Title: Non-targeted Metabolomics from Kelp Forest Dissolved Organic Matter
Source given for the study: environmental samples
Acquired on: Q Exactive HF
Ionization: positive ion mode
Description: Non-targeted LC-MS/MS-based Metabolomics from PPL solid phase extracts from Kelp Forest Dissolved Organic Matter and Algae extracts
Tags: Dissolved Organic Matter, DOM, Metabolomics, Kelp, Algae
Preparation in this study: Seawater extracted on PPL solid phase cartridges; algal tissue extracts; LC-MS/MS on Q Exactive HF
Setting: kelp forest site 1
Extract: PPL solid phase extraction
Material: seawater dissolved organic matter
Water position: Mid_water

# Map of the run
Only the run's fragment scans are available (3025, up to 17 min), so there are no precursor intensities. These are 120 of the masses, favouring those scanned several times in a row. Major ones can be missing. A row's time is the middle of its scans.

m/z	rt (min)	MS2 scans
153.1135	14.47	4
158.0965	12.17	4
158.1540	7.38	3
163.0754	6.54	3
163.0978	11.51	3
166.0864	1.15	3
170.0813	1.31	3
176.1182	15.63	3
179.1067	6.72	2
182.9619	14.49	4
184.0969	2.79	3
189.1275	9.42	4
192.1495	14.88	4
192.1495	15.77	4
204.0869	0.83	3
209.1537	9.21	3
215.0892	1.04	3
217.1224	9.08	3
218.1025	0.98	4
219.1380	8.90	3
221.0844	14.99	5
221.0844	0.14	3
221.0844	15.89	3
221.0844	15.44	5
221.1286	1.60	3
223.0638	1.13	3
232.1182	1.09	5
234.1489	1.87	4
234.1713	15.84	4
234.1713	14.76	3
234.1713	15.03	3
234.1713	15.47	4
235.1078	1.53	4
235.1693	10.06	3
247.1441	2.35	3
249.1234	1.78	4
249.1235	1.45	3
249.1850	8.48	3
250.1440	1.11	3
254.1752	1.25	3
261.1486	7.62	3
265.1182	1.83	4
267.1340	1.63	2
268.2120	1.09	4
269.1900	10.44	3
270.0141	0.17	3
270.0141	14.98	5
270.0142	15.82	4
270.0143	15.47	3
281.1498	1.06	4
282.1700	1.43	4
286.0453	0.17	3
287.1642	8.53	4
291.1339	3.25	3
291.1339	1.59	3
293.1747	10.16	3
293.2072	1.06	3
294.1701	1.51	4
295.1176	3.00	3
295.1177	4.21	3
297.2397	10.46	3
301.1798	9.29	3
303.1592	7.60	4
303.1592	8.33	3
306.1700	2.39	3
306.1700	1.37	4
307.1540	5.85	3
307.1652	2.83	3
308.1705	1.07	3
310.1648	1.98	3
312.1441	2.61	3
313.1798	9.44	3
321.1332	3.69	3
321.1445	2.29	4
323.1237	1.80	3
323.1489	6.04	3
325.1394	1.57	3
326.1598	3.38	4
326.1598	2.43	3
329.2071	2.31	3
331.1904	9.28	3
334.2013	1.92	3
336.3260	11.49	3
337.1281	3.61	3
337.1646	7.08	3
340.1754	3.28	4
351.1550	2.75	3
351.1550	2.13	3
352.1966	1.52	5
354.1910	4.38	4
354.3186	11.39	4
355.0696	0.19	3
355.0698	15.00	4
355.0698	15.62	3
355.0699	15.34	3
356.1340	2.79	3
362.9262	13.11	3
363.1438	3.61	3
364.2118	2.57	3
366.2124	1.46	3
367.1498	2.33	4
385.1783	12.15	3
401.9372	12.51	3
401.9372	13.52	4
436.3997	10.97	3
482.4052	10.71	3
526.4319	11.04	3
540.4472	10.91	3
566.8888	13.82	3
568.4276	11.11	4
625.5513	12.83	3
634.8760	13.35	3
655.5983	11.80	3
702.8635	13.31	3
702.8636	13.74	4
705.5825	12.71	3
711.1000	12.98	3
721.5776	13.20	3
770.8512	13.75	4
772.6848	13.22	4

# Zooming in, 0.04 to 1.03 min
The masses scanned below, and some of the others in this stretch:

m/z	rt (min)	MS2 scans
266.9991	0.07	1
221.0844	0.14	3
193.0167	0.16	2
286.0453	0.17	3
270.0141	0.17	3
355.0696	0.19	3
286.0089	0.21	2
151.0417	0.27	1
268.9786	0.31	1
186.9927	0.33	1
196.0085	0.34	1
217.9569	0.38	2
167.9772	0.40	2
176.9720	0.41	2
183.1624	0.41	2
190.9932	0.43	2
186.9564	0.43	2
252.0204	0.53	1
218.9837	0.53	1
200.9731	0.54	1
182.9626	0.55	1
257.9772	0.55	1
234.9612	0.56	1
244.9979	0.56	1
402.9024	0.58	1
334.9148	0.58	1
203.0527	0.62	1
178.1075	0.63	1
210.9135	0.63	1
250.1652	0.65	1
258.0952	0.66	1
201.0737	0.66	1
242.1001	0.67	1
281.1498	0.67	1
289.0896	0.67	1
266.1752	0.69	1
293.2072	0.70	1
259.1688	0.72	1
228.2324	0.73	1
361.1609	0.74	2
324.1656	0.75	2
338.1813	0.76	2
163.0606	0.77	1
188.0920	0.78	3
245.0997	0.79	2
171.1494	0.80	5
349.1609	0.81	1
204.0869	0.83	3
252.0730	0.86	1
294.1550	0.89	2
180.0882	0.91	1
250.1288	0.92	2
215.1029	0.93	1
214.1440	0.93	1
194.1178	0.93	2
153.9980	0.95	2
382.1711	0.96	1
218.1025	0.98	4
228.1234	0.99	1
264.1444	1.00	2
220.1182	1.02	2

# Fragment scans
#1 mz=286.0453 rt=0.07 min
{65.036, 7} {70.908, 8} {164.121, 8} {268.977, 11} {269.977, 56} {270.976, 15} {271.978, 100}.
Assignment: Likely inorganic or metal-containing ion. A better scan would help confirm this. Estimated probability 0.78.

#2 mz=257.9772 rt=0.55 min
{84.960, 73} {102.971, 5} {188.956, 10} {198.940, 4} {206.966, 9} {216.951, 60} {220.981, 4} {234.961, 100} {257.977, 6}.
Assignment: Likely inorganic or metal-containing ion. Estimated probability 0.80.

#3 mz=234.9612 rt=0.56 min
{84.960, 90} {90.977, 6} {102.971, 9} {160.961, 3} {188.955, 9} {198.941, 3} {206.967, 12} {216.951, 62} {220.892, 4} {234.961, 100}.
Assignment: Likely inorganic or metal-containing ion. Estimated probability 0.80.

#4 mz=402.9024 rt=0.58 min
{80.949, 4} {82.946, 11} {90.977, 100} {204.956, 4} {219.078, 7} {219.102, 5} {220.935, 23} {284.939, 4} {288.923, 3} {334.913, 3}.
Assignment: Likely inorganic or metal-containing ion. Estimated probability 0.80.

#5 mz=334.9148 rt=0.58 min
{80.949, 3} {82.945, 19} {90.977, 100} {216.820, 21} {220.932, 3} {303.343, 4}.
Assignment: Likely inorganic or metal-containing ion. Estimated probability 0.80.

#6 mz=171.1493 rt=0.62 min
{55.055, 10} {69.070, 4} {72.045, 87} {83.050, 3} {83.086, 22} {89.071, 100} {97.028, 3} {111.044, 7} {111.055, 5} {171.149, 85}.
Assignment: Likely formula C9H18N2O ([M+H]+, ion C9H19N2O+). Estimated probability 0.89.
Structure candidates for C9H18N2O [M+H]+, most likely first:
- 3-Cyclohexyl-1,1-dimethylurea, CN(C)C(=O)NC1CCCCC1, p=14%
- something else, p=86%
Peak formulas, by exact mass:
- 55.055 = C4H7+ (loss of C5H12N2O)
- 69.070 = C5H9+ (loss of C4H10N2O)
- 72.045 = C3H6NO+ (loss of C6H13N)
- 83.086 = C6H11+ (loss of C3H8N2O)
- 89.071 = C3H9N2O+ (loss of C6H10)
- 171.149 = C9H19N2O+ (precursor)

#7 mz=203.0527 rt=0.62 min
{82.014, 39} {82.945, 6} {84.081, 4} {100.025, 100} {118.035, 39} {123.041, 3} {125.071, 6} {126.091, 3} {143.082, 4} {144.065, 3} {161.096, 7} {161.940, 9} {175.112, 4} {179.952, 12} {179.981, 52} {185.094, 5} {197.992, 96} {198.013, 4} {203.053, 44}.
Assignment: Ion formula probably C6H12NaO6+. This spectrum alone may not be enough to confirm it. Some main peaks are unassigned, so the spectrum may be mixed.

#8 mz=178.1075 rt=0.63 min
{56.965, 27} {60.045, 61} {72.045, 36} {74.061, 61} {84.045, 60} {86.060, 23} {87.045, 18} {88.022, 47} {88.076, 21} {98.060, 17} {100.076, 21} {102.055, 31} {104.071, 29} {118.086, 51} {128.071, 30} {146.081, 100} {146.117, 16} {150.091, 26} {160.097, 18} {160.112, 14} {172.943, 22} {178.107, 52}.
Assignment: Likely formula C7H15NO4 ([M+H]+, ion C7H16NO4+). Estimated probability 0.88. Likely class: Organooxygen compounds.
Peak formulas, by exact mass:
- 60.045 = C2H6NO+ (loss of C5H10O3)
- 72.045 = C3H6NO+ (loss of C4H10O3)
- 74.061 = C3H8NO+ (loss of C4H8O3)
- 84.045 = C4H6NO+
- 86.060 = C4H8NO+ (loss of C3H8O3)
- 87.045 = C4H7O2+ (loss of C3H9NO2)
- 88.076 = C4H10NO+ (loss of C3H6O3)
- 98.060 = C5H8NO+
- 100.076 = C5H10NO+ (loss of C2H6O3)
- 102.055 = C4H8NO2+ (loss of C3H8O2)
- 104.071 = C4H10NO2+ (loss of C3H6O2)
- 118.086 = C5H12NO2+ (loss of C2H4O2)
- 128.071 = C6H10NO2+
- 146.081 = C6H12NO3+ (loss of CH4O)
- 160.097 = C7H14NO3+ (loss of H2O)
- 178.107 = C7H16NO4+ (precursor)

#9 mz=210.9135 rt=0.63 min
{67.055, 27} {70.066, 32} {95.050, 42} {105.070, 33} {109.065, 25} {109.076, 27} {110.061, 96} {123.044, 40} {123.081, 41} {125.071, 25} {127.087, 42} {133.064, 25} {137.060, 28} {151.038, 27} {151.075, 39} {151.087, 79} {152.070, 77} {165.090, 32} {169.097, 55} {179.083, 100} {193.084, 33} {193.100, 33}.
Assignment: No formula scored well. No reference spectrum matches.

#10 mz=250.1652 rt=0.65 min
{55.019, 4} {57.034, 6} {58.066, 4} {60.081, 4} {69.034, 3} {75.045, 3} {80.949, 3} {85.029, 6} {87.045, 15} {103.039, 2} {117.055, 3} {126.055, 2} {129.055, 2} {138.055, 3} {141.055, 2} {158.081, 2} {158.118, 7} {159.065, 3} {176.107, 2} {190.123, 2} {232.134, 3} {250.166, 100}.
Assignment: Likely formula C11H24NO5 ([M]+, ion C11H24NO5+). Estimated probability 0.70.
Peak formulas, by exact mass:
- 55.019 = C3H3O+
- 57.034 = C3H5O+ (loss of C8H19NO4)
- 58.066 = C3H8N+ (loss of C8H16O5)
- 60.081 = C3H10N+ (loss of C8H14O5)
- 69.034 = C4H5O+
- 75.045 = C3H7O2+ (loss of C8H17NO3)
- 85.029 = C4H5O2+
- 87.045 = C4H7O2+ (loss of C7H17NO3)
- 103.039 = C4H7O3+ (loss of C7H17NO2)
- 117.055 = C5H9O3+ (loss of C6H15NO2)
- 126.055 = C6H8NO2+
- 129.055 = C6H9O3+
- 158.118 = C8H16NO2+ (loss of C3H8O3)
- 250.166 = C11H24NO5+ (precursor)

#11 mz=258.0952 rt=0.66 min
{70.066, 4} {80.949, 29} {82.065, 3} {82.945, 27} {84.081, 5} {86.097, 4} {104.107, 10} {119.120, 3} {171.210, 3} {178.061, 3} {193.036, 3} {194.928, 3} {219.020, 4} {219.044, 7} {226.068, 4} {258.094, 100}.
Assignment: Ion formula probably C9H17NNaO6+. Another ion of the same compound would help confirm this.

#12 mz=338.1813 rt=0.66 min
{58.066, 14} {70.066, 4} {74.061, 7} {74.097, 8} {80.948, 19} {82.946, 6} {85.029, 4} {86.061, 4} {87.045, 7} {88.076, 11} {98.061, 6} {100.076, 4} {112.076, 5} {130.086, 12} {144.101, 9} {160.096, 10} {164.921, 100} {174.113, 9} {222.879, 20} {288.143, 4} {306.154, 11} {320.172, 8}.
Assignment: Likely formula C14H27NO8 ([M+H]+, ion C14H28NO8+). Some main peaks are unassigned, so the spectrum may be mixed.

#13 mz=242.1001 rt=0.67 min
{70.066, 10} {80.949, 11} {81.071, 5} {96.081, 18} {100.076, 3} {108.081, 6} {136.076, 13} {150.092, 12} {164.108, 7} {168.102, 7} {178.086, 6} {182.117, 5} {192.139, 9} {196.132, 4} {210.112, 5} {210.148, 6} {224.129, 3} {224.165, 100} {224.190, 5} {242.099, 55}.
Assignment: Composition C9H17NNaO5+; not identified further. Another ion of the same compound would help confirm this.

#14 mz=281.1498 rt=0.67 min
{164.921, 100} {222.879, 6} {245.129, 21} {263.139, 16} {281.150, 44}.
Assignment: Composition C14H21N2O4+; not identified further. A better scan would help confirm this. Some main peaks are unassigned, so the spectrum may be mixed.

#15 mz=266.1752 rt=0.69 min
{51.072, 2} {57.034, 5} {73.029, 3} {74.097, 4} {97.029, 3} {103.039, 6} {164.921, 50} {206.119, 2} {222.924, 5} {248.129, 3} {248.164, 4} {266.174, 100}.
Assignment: Ion formula probably C15H24NO3+. A better scan would help confirm this.

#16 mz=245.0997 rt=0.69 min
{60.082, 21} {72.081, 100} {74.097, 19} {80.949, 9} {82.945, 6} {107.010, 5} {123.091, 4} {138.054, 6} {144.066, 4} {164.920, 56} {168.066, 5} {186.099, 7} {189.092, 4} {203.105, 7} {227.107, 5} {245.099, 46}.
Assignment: Small ions: 168.066 C8H10NO3+, 74.097 C4H12N+, 72.081 C4H10N+. No formula scored well. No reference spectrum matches.

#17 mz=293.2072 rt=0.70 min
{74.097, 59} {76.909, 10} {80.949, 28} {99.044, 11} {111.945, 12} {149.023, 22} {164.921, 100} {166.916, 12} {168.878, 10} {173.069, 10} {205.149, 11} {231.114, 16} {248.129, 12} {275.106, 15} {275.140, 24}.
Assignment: Small ions: 99.044 C5H7O2+, 74.097 C4H12N+. No formula scored well. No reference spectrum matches.

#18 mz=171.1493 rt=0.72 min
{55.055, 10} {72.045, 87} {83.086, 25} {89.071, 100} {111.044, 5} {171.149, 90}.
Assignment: Likely formula C9H18N2O ([M+H]+, ion C9H19N2O+). Estimated probability 0.89.
Structure candidates for C9H18N2O [M+H]+, most likely first:
- 3-Cyclohexyl-1,1-dimethylurea, CN(C)C(=O)NC1CCCCC1, p=14%
- something else, p=86%
Peak formulas, by exact mass:
- 55.055 = C4H7+ (loss of C5H12N2O)
- 72.045 = C3H6NO+ (loss of C6H13N)
- 83.086 = C6H11+ (loss of C3H8N2O)
- 89.071 = C3H9N2O+ (loss of C6H10)
- 171.149 = C9H19N2O+ (precursor)

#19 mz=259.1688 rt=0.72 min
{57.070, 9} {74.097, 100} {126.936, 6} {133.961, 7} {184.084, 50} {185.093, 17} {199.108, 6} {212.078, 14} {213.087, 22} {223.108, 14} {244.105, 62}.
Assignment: Small ions: 74.097 C4H12N+, 57.070 C4H9+. No formula scored well. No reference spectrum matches.

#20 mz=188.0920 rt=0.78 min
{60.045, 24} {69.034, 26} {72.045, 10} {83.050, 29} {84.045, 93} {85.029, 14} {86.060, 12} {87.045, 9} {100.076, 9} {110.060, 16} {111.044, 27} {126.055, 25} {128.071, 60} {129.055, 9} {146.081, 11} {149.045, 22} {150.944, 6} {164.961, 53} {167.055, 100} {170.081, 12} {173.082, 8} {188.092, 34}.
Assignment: Composition C8H14NO4+; not identified further. Estimated probability 1.00. Likely class: Organooxygen compounds.
Peak formulas, by exact mass:
- 60.045 = C2H6NO+ (loss of C6H8O3)
- 69.034 = C4H5O+ (loss of C4H9NO3)
- 72.045 = C3H6NO+ (loss of C5H8O3)
- 83.050 = C5H7O+ (loss of C3H7NO3)
- 84.045 = C4H6NO+ (loss of C4H8O3)
- 85.029 = C4H5O2+ (loss of C4H9NO2)
- 86.060 = C4H8NO+ (loss of C4H6O3)
- 87.045 = C4H7O2+ (loss of C4H7NO2)
- 100.076 = C5H10NO+ (loss of C3H4O3)
- 110.060 = C6H8NO+ (loss of C2H6O3)
- 111.044 = C6H7O2+ (loss of C2H7NO2)
- 126.055 = C6H8NO2+ (loss of C2H6O2)
- 128.071 = C6H10NO2+ (loss of C2H4O2)
- 129.055 = C6H9O3+ (loss of C2H5NO)
- 146.081 = C6H12NO3+ (loss of C2H2O)
- 170.081 = C8H12NO3+ (loss of H2O)
- 188.092 = C8H14NO4+ (precursor)

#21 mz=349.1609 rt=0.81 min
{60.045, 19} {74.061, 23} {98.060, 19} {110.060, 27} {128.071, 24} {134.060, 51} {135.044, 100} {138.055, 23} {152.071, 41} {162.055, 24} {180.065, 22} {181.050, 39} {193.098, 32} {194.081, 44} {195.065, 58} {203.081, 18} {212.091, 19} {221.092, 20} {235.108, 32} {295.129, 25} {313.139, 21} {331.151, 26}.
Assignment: Likely formula C14H24N2O8 ([M+H]+, ion C14H25N2O8+). Estimated probability 0.89.
Peak formulas, by exact mass:
- 60.045 = C2H6NO+
- 74.061 = C3H8NO+
- 98.060 = C5H8NO+
- 110.060 = C6H8NO+
- 128.071 = C6H10NO2+
- 134.060 = C8H8NO+
- 135.044 = C8H7O2+
- 138.055 = C7H8NO2+
- 152.071 = C8H10NO2+ (loss of C6H15NO6)
- 162.055 = C9H8NO2+
- 181.050 = C9H9O4+
- 212.091 = C10H14NO4+ (loss of C4H11NO4)
- 221.092 = C11H13N2O3+
- 235.108 = C12H15N2O3+
- 295.129 = C14H19N2O5+ (loss of 3 H2O)
- 331.151 = C14H23N2O7+ (loss of H2O)

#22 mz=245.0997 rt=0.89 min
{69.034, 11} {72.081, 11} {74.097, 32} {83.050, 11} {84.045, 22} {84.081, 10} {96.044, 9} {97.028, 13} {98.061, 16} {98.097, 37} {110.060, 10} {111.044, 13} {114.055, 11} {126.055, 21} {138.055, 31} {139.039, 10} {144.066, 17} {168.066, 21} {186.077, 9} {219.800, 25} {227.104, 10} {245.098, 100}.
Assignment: Small ions: 168.066 C8H10NO3+, 138.055 C7H8NO2+, 126.055 C6H8NO2+, 114.055 C5H8NO2+, 98.097 C6H12N+, 98.061 C5H8NO+, 96.044 C5H6NO+, 84.081 C5H10N+, 84.045 C4H6NO+, 83.050 C5H7O+, 74.097 C4H12N+, 72.081 C4H10N+. No formula scored well. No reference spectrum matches.

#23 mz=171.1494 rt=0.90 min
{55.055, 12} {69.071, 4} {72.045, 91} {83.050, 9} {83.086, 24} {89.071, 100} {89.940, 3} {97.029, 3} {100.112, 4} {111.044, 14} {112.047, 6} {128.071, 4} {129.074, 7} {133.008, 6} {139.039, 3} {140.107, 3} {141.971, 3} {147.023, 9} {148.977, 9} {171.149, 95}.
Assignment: Tentatively 3-Cyclohexyl-1,1-dimethylurea, CN(C)C(=O)NC1CCCCC1 (C9H18N2O, [M+H]+). Estimated probability 0.63.
Structure candidates for C9H18N2O [M+H]+, most likely first:
- 3-Cyclohexyl-1,1-dimethylurea, CN(C)C(=O)NC1CCCCC1, p=63%
- something else, p=37%
Peak formulas, by exact mass:
- 55.055 = C4H7+ (loss of C5H12N2O)
- 72.045 = C3H6NO+ (loss of C6H13N)
- 83.050 = C5H7O+ (loss of C4H12N2)
- 83.086 = C6H11+ (loss of C3H8N2O)
- 89.071 = C3H9N2O+ (loss of C6H10)
- 171.149 = C9H19N2O+ (precursor)

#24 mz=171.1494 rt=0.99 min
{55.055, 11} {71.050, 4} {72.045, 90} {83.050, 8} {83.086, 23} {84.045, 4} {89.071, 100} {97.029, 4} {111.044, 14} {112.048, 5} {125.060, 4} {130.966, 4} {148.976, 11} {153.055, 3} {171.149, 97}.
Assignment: Likely formula C9H18N2O ([M+H]+, ion C9H19N2O+). Estimated probability 0.87.
Structure candidates for C9H18N2O [M+H]+, most likely first:
- 3-Cyclohexyl-1,1-dimethylurea, CN(C)C(=O)NC1CCCCC1, p=13%
- something else, p=87%
Peak formulas, by exact mass:
- 55.055 = C4H7+ (loss of C5H12N2O)
- 71.050 = C4H7O+ (loss of C5H12N2)
- 72.045 = C3H6NO+ (loss of C6H13N)
- 83.050 = C5H7O+ (loss of C4H12N2)
- 83.086 = C6H11+ (loss of C3H8N2O)
- 84.045 = C4H6NO+ (loss of C5H13N)
- 89.071 = C3H9N2O+ (loss of C6H10)
- 171.149 = C9H19N2O+ (precursor)

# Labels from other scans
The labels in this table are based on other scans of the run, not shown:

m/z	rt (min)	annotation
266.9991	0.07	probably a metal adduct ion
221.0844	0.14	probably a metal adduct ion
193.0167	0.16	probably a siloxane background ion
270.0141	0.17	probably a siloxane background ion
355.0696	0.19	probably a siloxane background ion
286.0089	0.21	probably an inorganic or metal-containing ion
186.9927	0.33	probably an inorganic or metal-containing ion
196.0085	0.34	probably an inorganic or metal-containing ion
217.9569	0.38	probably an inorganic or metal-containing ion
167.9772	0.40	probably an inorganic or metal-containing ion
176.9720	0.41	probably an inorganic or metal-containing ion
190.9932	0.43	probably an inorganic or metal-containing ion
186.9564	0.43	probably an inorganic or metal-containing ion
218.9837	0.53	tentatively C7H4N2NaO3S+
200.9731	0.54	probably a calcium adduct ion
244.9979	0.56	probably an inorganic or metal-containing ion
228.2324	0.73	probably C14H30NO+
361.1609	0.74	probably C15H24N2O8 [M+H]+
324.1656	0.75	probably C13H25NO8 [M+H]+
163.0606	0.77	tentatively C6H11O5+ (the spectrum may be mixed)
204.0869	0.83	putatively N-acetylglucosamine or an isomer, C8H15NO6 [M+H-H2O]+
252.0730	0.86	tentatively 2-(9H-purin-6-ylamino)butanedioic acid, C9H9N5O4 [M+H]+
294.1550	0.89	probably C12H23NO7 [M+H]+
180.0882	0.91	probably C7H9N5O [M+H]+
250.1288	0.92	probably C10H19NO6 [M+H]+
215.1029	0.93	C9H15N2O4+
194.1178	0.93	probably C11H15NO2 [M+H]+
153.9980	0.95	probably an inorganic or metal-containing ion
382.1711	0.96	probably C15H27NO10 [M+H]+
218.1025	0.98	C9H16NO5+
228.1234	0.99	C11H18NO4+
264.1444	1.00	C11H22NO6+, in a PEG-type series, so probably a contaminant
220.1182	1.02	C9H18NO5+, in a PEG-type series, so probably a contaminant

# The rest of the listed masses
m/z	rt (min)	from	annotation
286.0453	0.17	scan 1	probably an inorganic or metal-containing ion
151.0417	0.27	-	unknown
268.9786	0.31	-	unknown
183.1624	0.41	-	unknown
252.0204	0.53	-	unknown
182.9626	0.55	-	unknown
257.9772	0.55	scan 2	probably an inorganic or metal-containing ion
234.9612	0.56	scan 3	probably an inorganic or metal-containing ion
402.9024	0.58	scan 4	probably an inorganic or metal-containing ion
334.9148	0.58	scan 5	probably an inorganic or metal-containing ion
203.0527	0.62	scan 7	tentatively C6H12NaO6+ (the spectrum may be mixed)
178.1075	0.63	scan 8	probably C7H15NO4 [M+H]+
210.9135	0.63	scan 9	unknown
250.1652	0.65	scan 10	probably C11H24NO5 [M]+
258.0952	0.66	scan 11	tentatively C9H17NNaO6+
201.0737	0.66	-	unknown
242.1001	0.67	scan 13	probably C9H17NNaO5+
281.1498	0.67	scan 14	probably C14H21N2O4+ (the spectrum may be mixed)
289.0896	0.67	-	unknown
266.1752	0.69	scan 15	tentatively C15H24NO3+
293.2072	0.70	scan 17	unknown
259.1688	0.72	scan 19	unknown
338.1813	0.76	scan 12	probably C14H27NO8 [M+H]+ (the spectrum may be mixed)
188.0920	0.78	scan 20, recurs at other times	C8H14NO4+ (perhaps background, or a peak's tail)
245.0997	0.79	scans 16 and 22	unknown
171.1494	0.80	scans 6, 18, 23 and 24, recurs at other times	tentatively 3-Cyclohexyl-1,1-dimethylurea, C9H18N2O [M+H]+ (perhaps background, or a peak's tail)
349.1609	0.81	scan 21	probably C14H24N2O8 [M+H]+
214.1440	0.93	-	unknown